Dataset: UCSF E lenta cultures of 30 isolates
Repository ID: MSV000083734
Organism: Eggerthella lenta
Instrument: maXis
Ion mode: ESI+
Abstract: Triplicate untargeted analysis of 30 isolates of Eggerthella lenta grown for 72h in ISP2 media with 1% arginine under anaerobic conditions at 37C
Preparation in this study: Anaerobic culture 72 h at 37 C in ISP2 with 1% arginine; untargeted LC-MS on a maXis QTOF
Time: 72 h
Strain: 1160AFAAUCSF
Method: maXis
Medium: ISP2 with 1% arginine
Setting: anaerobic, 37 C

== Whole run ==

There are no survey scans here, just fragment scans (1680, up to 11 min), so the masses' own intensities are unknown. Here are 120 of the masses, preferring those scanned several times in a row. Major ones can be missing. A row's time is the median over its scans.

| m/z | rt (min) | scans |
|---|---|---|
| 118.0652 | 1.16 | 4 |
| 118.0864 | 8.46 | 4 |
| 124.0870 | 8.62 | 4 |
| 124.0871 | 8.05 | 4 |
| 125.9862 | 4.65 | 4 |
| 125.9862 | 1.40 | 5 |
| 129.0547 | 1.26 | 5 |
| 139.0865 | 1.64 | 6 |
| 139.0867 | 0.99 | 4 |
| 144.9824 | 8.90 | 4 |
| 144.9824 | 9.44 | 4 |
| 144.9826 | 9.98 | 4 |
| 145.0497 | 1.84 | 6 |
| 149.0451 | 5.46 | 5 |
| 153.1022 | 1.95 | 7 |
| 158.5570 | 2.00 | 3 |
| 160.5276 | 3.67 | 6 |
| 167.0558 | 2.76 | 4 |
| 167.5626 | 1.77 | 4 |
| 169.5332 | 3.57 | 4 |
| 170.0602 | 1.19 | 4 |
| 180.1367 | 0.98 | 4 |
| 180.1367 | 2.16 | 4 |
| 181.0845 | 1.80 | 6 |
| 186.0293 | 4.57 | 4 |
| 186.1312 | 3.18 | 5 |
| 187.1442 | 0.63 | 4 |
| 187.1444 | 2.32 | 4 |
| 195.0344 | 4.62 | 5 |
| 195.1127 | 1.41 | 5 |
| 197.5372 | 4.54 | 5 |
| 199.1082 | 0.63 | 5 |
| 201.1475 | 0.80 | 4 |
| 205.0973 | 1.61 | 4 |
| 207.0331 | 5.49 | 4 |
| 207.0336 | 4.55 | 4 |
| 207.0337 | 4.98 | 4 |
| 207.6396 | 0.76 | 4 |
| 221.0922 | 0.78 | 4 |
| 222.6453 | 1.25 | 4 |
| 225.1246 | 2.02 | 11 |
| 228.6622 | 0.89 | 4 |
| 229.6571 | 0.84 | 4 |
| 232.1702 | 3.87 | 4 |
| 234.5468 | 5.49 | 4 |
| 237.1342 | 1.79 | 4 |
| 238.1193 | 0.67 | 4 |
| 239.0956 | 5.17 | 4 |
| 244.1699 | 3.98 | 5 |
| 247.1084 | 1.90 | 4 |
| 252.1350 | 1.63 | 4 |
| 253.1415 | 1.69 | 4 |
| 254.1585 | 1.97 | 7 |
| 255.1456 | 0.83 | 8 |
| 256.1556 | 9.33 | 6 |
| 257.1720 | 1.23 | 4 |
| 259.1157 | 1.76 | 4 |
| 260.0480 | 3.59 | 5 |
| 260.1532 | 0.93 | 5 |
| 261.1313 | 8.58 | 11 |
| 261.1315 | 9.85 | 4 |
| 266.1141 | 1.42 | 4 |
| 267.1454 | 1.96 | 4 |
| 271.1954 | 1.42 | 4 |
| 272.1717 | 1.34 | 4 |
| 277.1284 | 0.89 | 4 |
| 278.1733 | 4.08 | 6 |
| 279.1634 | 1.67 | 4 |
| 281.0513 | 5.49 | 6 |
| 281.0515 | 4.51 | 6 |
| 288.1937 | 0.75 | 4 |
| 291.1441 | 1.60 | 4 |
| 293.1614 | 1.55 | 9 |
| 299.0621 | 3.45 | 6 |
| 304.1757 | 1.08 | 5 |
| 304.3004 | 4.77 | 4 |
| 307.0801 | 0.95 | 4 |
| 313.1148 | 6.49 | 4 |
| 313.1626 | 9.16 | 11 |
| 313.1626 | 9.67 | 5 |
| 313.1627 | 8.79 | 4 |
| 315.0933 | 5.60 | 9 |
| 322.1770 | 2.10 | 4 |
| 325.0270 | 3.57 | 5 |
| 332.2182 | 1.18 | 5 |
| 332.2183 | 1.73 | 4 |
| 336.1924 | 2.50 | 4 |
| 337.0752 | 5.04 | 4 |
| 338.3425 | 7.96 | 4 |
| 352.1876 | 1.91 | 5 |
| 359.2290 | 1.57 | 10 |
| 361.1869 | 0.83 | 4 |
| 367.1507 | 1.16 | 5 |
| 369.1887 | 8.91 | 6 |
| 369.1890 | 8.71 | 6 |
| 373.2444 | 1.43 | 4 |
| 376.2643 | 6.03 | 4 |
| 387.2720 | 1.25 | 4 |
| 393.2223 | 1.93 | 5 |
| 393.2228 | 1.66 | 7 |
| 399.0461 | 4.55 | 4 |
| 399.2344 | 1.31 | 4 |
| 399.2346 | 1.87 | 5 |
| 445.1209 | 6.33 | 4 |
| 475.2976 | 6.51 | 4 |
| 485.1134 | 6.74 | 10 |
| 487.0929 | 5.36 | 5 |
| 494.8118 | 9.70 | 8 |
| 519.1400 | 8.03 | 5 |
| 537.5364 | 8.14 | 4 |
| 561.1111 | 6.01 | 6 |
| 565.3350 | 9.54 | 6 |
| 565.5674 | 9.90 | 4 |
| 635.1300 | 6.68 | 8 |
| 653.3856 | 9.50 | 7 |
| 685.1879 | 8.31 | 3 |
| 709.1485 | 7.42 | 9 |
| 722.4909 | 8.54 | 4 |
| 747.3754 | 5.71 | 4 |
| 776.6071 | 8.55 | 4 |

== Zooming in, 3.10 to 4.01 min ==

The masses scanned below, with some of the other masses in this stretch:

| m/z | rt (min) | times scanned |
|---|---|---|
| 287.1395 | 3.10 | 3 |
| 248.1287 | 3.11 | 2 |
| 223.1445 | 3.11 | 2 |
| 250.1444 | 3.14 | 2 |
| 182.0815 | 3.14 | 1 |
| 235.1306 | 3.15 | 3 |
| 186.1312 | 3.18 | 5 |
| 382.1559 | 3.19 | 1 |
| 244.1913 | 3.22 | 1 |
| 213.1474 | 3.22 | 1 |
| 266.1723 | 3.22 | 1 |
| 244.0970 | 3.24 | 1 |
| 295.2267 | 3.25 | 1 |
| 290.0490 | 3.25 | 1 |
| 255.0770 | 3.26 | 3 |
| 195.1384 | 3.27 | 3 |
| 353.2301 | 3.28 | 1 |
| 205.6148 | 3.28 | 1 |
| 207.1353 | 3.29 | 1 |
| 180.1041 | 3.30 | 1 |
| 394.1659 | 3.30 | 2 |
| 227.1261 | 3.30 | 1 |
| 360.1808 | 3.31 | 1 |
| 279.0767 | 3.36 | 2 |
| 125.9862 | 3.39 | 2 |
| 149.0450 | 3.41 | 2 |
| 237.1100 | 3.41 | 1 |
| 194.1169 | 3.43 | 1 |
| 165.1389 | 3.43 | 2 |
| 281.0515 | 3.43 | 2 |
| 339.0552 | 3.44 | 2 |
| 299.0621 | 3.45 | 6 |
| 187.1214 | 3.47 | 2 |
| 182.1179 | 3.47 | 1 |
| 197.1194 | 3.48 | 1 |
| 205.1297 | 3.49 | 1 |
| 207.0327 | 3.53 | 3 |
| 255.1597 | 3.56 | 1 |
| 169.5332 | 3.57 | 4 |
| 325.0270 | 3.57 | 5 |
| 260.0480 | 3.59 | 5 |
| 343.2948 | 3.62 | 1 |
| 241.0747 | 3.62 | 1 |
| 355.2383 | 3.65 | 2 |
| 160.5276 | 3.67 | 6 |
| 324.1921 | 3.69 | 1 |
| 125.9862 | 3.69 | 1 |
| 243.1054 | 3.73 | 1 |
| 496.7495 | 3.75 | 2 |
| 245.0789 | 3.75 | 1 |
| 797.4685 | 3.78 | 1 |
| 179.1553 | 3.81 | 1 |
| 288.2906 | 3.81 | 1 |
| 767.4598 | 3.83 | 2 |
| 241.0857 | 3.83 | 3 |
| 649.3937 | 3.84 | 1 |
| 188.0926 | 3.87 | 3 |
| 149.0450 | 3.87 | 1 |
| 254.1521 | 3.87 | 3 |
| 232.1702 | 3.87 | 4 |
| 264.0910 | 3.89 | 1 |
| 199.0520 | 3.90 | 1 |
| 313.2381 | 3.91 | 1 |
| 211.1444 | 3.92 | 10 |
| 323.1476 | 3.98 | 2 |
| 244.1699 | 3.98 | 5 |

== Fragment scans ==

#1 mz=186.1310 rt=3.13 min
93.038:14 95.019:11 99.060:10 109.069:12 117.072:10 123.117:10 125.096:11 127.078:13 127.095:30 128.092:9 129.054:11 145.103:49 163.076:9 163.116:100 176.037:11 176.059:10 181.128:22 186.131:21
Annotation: Small ions: 123.117 C9H15+.

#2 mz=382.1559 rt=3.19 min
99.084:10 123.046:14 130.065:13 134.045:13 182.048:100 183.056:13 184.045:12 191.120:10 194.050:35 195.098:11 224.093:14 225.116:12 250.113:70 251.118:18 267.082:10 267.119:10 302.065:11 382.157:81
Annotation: Ion C16H24N5O4S+, likely [M+H]+ of C16H23N5O4S; structure open.
Peaks: 130.065 C9H8N+ | 134.045 C4H8NO4+ | 182.048 C5H12NO4S+ | 194.050 C7H8N5S+ | 224.093 C11H14NO4+ | 250.113 C11H16N5S+ | 267.082 C15H13N3S+• | 382.157 C16H24N5O4S+ (precursor)
Structure candidates for C16H23N5O4S [M+H]+, most likely first: CSc1nc(NCC=C(C)C)c2ncn(C3OC(CO)C(O)C3O)c2n1: 0.48 | C=C(C)CCNc1nc(SC)nc2c1ncn2C1OC(CO)C(O)C1O: 0.05 | other: 0.47

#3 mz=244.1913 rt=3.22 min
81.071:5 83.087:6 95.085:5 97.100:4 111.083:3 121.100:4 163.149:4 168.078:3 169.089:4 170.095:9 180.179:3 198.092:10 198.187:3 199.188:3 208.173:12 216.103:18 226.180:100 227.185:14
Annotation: [M+H]+ of C13H25NO3; a weak lead is N-Undecanoylglycine, CCCCCCCCCCC(=O)NCC(=O)O or something close to it.
Peaks: 95.085 C7H11+ | 97.100 C7H13+ | 163.149 C12H19+ | 226.180 C13H24NO2+ loss of H2O
Structure candidates for C13H25NO3 [M+H]+, most likely first: N-Undecanoylglycine, CCCCCCCCCCC(=O)NCC(=O)O: 0.43 | other: 0.57

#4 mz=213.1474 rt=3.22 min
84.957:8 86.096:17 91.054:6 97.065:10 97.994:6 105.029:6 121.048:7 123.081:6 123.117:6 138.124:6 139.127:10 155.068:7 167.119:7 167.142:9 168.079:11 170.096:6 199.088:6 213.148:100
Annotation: Neutral losses: CH2O2 to 167.142. Small ions: 167.119 C9H15N2O+, 123.117 C9H15+, 97.065 C6H9O+.

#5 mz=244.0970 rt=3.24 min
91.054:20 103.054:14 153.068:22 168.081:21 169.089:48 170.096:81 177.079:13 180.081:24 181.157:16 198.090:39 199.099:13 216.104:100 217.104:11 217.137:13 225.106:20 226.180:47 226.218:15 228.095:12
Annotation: Ion C14H14NO3+, likely [M+H]+ of C14H13NO3; structure open.

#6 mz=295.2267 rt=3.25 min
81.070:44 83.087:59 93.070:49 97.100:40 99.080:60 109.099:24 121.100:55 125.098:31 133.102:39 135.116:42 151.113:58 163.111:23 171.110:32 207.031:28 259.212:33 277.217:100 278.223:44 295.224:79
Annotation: Neutral losses: H2O to 277.217. Small ions: 151.113 C10H15O+, 133.102 C10H13+, 97.100 C7H13+, 93.070 C7H9+, 83.087 C6H11+, 81.070 C6H9+.

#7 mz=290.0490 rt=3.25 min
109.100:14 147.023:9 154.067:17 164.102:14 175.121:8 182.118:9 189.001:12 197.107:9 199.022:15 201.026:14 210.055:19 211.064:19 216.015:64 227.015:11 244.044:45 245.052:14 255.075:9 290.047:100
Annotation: Ion formula probably C14H12NO4S+. A better scan would help confirm this.

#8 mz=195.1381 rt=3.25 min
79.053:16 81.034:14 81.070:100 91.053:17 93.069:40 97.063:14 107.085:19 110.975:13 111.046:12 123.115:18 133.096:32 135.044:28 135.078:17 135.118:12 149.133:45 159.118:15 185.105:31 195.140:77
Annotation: Neutral losses: 2 H2O to 159.118, CH2O2 to 149.133, C2H4O2 to 135.118. Small ions: 149.133 C11H17+, 135.118 C10H15+, 107.085 C8H11+, 81.070 C6H9+.

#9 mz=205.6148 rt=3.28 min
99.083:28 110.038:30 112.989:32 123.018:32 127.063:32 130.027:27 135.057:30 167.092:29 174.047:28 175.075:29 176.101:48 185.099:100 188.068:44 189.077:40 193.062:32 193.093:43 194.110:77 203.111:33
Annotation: No confident match or formula.

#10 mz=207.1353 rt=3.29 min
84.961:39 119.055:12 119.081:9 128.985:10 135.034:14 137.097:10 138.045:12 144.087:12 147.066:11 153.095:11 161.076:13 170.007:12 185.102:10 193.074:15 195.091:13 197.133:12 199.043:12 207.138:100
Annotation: Small ions: 119.081 C4H11N2O2+.

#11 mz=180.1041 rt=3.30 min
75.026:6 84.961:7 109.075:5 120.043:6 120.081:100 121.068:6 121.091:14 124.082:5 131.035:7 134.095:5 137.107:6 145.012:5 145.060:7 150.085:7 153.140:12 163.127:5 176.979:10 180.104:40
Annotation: Unknown.

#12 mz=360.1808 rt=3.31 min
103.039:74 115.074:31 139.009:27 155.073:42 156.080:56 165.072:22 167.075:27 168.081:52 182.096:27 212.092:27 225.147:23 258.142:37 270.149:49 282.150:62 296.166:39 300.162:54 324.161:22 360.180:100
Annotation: Ion formula probably C20H26NO5+.
Peaks: 103.039 C4H7O3+ | 155.073 C11H9N+• | 168.081 C12H10N+ | 182.096 C13H12N+ | 212.092 C10H14NO4+ | 270.149 C17H20NO2+ loss of C3H6O3 | 282.150 C18H20NO2+ loss of C2H6O3 | 296.166 C19H22NO2+ loss of CH2O2 + H2O | 300.162 C18H22NO3+ loss of C2H4O2 | 324.161 C20H22NO3+ loss of 2 H2O | 360.180 C20H26NO5+ (precursor)

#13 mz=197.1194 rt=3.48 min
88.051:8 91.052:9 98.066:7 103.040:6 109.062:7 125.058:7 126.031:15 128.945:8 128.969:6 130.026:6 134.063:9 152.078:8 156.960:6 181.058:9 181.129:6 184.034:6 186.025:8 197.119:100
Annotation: Small ions: 103.040 C4H7O3+.

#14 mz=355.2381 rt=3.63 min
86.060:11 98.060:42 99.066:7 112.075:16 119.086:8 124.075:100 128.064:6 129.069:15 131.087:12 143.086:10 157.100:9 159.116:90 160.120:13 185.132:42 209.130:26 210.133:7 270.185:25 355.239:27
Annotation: Ion formula probably C22H31N2O2+.
Peaks: 86.060 C4H8NO+ | 98.060 C5H8NO+ | 119.086 C9H11+ | 124.075 C7H10NO+ | 129.069 C10H9+ | 143.086 C11H11+ | 159.116 C12H15+ | 185.132 C14H17+ | 209.130 C11H17N2O2+ | 270.185 C18H24NO+ loss of C4H7NO | 355.239 C22H31N2O2+ (precursor)

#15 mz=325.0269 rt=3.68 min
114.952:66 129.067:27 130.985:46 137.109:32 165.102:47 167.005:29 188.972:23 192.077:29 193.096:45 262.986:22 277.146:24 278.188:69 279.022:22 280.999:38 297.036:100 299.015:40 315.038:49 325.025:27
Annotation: Neutral losses: CH2O2 to 279.022.

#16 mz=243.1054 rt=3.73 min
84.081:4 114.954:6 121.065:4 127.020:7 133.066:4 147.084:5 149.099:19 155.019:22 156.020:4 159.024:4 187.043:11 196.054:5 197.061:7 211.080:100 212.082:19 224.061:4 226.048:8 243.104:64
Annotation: Ranked ion formulas (unconfirmed): C12H19O3S+ 0.21. Neutral losses: CH4O to 211.080, C4H8 to 187.043.

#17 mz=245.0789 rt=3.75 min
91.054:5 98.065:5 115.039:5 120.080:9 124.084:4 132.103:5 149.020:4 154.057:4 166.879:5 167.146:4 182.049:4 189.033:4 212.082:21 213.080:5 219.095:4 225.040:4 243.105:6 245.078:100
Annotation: Small ions: 115.039 C5H7O3+, 91.054 C7H7+.

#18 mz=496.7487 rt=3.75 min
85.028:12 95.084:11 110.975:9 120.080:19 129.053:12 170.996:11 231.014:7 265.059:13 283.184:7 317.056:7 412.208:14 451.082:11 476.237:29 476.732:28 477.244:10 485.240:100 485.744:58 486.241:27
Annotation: Small ions: 85.028 C4H5O2+.

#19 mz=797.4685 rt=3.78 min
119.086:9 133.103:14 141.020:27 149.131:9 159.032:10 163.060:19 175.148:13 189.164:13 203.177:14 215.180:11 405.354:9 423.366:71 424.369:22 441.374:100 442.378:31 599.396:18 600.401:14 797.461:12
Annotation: [M+H]+ of C42H68O14; a weak lead is Soyasaponin III, CC1(C)CC(O)C2(C)CCC3(C)C(=CCC4C5(C)CCC(OC6OC(C(=O)O)C(O)C(O)C6OC6OC(CO)C(O)C(O)C6O)C(C)(CO)C5CCC43C)C2C1 or something close to it. Likely class: Prenol lipids.
Peaks: 119.086 C9H11+ | 163.060 C6H11O5+ | 175.148 C13H19+ | 189.164 C14H21+ | 215.180 C16H23+ | 405.354 C30H45+ | 423.366 C30H47O+ | 441.374 C30H49O2+ | 599.396 C36H55O7+ | 600.401 C36H56O7+• | 797.461 C42H69O14+ (precursor)

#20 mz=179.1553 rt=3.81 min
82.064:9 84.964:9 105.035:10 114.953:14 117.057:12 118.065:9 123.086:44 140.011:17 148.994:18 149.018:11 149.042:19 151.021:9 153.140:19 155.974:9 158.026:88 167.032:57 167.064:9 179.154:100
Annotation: Ion formula probably C11H19N2+. A better scan would help confirm this. Much of the strong signal is not assigned to this ion.

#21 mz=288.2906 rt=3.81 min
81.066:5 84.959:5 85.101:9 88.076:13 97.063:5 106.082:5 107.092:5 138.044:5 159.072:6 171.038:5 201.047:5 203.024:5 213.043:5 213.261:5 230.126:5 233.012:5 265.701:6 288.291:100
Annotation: Ion formula C17H38NO2+; adduct and structure open.

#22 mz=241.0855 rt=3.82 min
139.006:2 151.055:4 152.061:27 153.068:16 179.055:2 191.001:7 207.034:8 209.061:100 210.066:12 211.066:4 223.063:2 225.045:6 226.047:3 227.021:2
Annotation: Ion C15H13O3+, likely [M+H]+ of C15H12O3; structure open. A better scan would help confirm this.
Peaks: 209.061 C14H9O2+ loss of CH4O
Structure candidates for C15H12O3 [M+H]+, most likely first: Methyl 2-benzoylbenzoate, COC(=O)c1ccccc1C(=O)c1ccccc1: 0.28 | other: 0.72

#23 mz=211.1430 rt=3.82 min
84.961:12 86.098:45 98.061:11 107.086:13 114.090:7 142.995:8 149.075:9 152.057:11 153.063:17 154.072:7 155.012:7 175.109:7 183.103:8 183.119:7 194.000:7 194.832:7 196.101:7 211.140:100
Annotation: Small ions: 107.086 C8H11+, 98.061 C5H8NO+.

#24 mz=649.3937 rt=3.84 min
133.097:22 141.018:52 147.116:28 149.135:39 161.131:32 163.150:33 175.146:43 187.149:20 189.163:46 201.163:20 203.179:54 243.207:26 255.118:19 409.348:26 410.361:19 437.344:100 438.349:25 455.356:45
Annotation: Ion formula probably C36H57O10+.

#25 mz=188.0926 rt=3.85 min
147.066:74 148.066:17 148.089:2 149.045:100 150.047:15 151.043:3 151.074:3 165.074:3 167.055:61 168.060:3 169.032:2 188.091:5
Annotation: Reads as siloxane background ion.

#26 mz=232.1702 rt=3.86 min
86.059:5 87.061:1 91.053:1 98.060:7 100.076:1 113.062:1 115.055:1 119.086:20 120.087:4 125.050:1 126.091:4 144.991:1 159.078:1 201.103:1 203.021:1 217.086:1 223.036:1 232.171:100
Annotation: Ion C15H22NO+, likely [M+H]+ of C15H21NO; structure open.
Peaks: 86.059 C4H8NO+ | 98.060 C5H8NO+ | 100.076 C5H10NO+ | 115.055 C9H7+ | 119.086 C9H11+ | 126.091 C7H12NO+ | 232.171 C15H22NO+ (precursor)

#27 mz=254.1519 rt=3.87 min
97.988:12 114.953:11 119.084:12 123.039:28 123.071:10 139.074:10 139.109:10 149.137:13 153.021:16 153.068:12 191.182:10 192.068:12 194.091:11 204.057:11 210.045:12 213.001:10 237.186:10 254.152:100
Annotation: Elutes with scan 26, and together they fit one molecule, C15H21NO, as [M+H]+ there and [M+Na]+ here. That would make the ion C15H21NNaO+.

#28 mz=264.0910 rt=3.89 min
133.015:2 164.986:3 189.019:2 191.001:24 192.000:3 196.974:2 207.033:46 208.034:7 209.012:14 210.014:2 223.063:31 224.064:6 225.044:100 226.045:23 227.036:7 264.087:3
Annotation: Reads as siloxane background ion.

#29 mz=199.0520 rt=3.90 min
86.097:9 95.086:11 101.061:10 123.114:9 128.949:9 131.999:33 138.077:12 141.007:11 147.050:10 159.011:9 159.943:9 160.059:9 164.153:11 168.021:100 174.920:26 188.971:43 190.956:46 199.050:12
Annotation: Small ions: 95.086 C7H11+.

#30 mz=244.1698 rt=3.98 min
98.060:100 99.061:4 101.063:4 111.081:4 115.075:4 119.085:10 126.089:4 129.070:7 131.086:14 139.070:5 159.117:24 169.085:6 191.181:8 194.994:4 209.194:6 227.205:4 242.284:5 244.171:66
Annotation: Ion C16H22NO+, likely [M+H]+ of C16H21NO; structure open.
Peaks: 98.060 C5H8NO+ | 119.085 C9H11+ | 129.070 C10H9+ | 131.086 C10H11+ | 159.117 C12H15+ loss of C4H7NO | 244.171 C16H22NO+ (precursor)
Structure candidates for C16H21NO [M+H]+, most likely first: CC(C)c1ccc(C=CC(=O)C=CN(C)C)cc1: 0.09 | 1-[2-(3-methylphenyl)azepan-1-yl]prop-2-en-1-one, C=CC(=O)N1CCCCCC1c1cccc(C)c1: 0.03 | other: 0.88

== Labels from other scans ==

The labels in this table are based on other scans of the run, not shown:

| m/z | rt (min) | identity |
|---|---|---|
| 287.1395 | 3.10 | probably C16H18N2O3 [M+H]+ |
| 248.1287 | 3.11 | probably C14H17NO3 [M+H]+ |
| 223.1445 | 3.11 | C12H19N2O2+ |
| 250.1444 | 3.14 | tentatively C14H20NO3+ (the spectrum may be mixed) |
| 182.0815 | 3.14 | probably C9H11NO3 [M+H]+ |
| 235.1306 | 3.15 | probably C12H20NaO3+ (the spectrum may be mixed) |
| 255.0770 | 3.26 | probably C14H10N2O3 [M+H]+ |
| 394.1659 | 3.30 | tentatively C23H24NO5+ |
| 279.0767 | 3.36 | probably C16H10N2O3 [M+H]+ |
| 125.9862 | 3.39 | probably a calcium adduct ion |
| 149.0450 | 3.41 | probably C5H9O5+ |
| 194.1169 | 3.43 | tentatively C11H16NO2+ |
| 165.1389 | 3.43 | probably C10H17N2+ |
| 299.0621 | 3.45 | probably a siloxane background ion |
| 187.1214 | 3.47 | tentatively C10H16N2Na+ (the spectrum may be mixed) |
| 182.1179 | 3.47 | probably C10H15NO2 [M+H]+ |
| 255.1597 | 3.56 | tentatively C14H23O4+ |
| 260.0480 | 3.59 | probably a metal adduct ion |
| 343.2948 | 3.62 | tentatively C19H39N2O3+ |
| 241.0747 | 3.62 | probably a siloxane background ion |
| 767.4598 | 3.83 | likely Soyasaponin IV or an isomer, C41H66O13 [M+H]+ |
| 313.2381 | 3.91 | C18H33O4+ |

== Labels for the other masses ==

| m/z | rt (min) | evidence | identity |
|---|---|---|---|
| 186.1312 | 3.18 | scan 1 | unknown |
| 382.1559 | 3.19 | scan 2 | probably C16H23N5O4S [M+H]+ |
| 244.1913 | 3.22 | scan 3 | tentatively N-Undecanoylglycine or an isomer, C13H25NO3 [M+H]+ |
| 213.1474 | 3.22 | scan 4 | unknown |
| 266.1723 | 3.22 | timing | probably [M+Na]+ of the molecule that gives 244.1913 (tentatively N-Undecanoylglycine or an isomer) |
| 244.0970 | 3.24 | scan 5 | probably C14H13NO3 [M+H]+ |
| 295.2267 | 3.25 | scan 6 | unknown |
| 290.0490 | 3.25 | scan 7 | tentatively C14H12NO4S+ |
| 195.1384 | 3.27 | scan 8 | unknown |
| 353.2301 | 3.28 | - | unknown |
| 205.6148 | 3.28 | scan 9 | unknown |
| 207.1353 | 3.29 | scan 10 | unknown |
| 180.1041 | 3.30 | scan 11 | unknown |
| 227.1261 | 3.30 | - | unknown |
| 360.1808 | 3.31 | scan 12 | tentatively C20H26NO5+ |
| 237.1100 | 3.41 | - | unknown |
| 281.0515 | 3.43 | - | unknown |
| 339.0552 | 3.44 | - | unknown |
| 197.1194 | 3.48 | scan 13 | unknown |
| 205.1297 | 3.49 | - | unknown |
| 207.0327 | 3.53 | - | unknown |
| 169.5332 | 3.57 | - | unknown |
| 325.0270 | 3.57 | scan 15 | unknown |
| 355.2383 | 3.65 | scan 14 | tentatively C22H31N2O2+ |
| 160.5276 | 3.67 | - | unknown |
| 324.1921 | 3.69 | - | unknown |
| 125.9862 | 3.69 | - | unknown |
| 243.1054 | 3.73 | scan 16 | unknown |
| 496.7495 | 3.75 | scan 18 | unknown |
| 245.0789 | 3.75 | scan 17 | unknown |
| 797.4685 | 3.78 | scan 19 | tentatively Soyasaponin III or an isomer, C42H68O14 [M+H]+ |
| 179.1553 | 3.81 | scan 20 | tentatively C11H19N2+ (the spectrum may be mixed) |
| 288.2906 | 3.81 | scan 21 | probably C17H38NO2+ |
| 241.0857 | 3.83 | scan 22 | probably C15H12O3 [M+H]+ |
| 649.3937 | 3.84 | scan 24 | tentatively C36H57O10+ |
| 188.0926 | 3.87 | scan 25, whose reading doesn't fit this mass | unknown |
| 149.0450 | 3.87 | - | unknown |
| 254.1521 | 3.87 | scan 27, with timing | probably [M+Na]+ of the molecule that gives 232.1702 (C15H21NO) |
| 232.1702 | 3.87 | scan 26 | probably C15H21NO [M+H]+ |
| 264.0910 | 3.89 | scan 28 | probably a siloxane background ion |
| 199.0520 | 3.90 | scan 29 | unknown |
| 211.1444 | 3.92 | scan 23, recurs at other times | unknown (perhaps background, or a peak's tail) |
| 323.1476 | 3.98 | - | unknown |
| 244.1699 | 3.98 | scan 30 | probably C16H21NO [M+H]+ |

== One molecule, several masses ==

- At 3.22 min, 2 masses probably come from one molecule, tentatively N-Undecanoylglycine or an isomer (C13H25NO3): 244.1913 [M+H]+ and 266.1723 [M+Na]+.
- At 3.87 min, 2 masses probably come from one molecule, C15H21NO: 232.1702 [M+H]+ and 254.1521 [M+Na]+.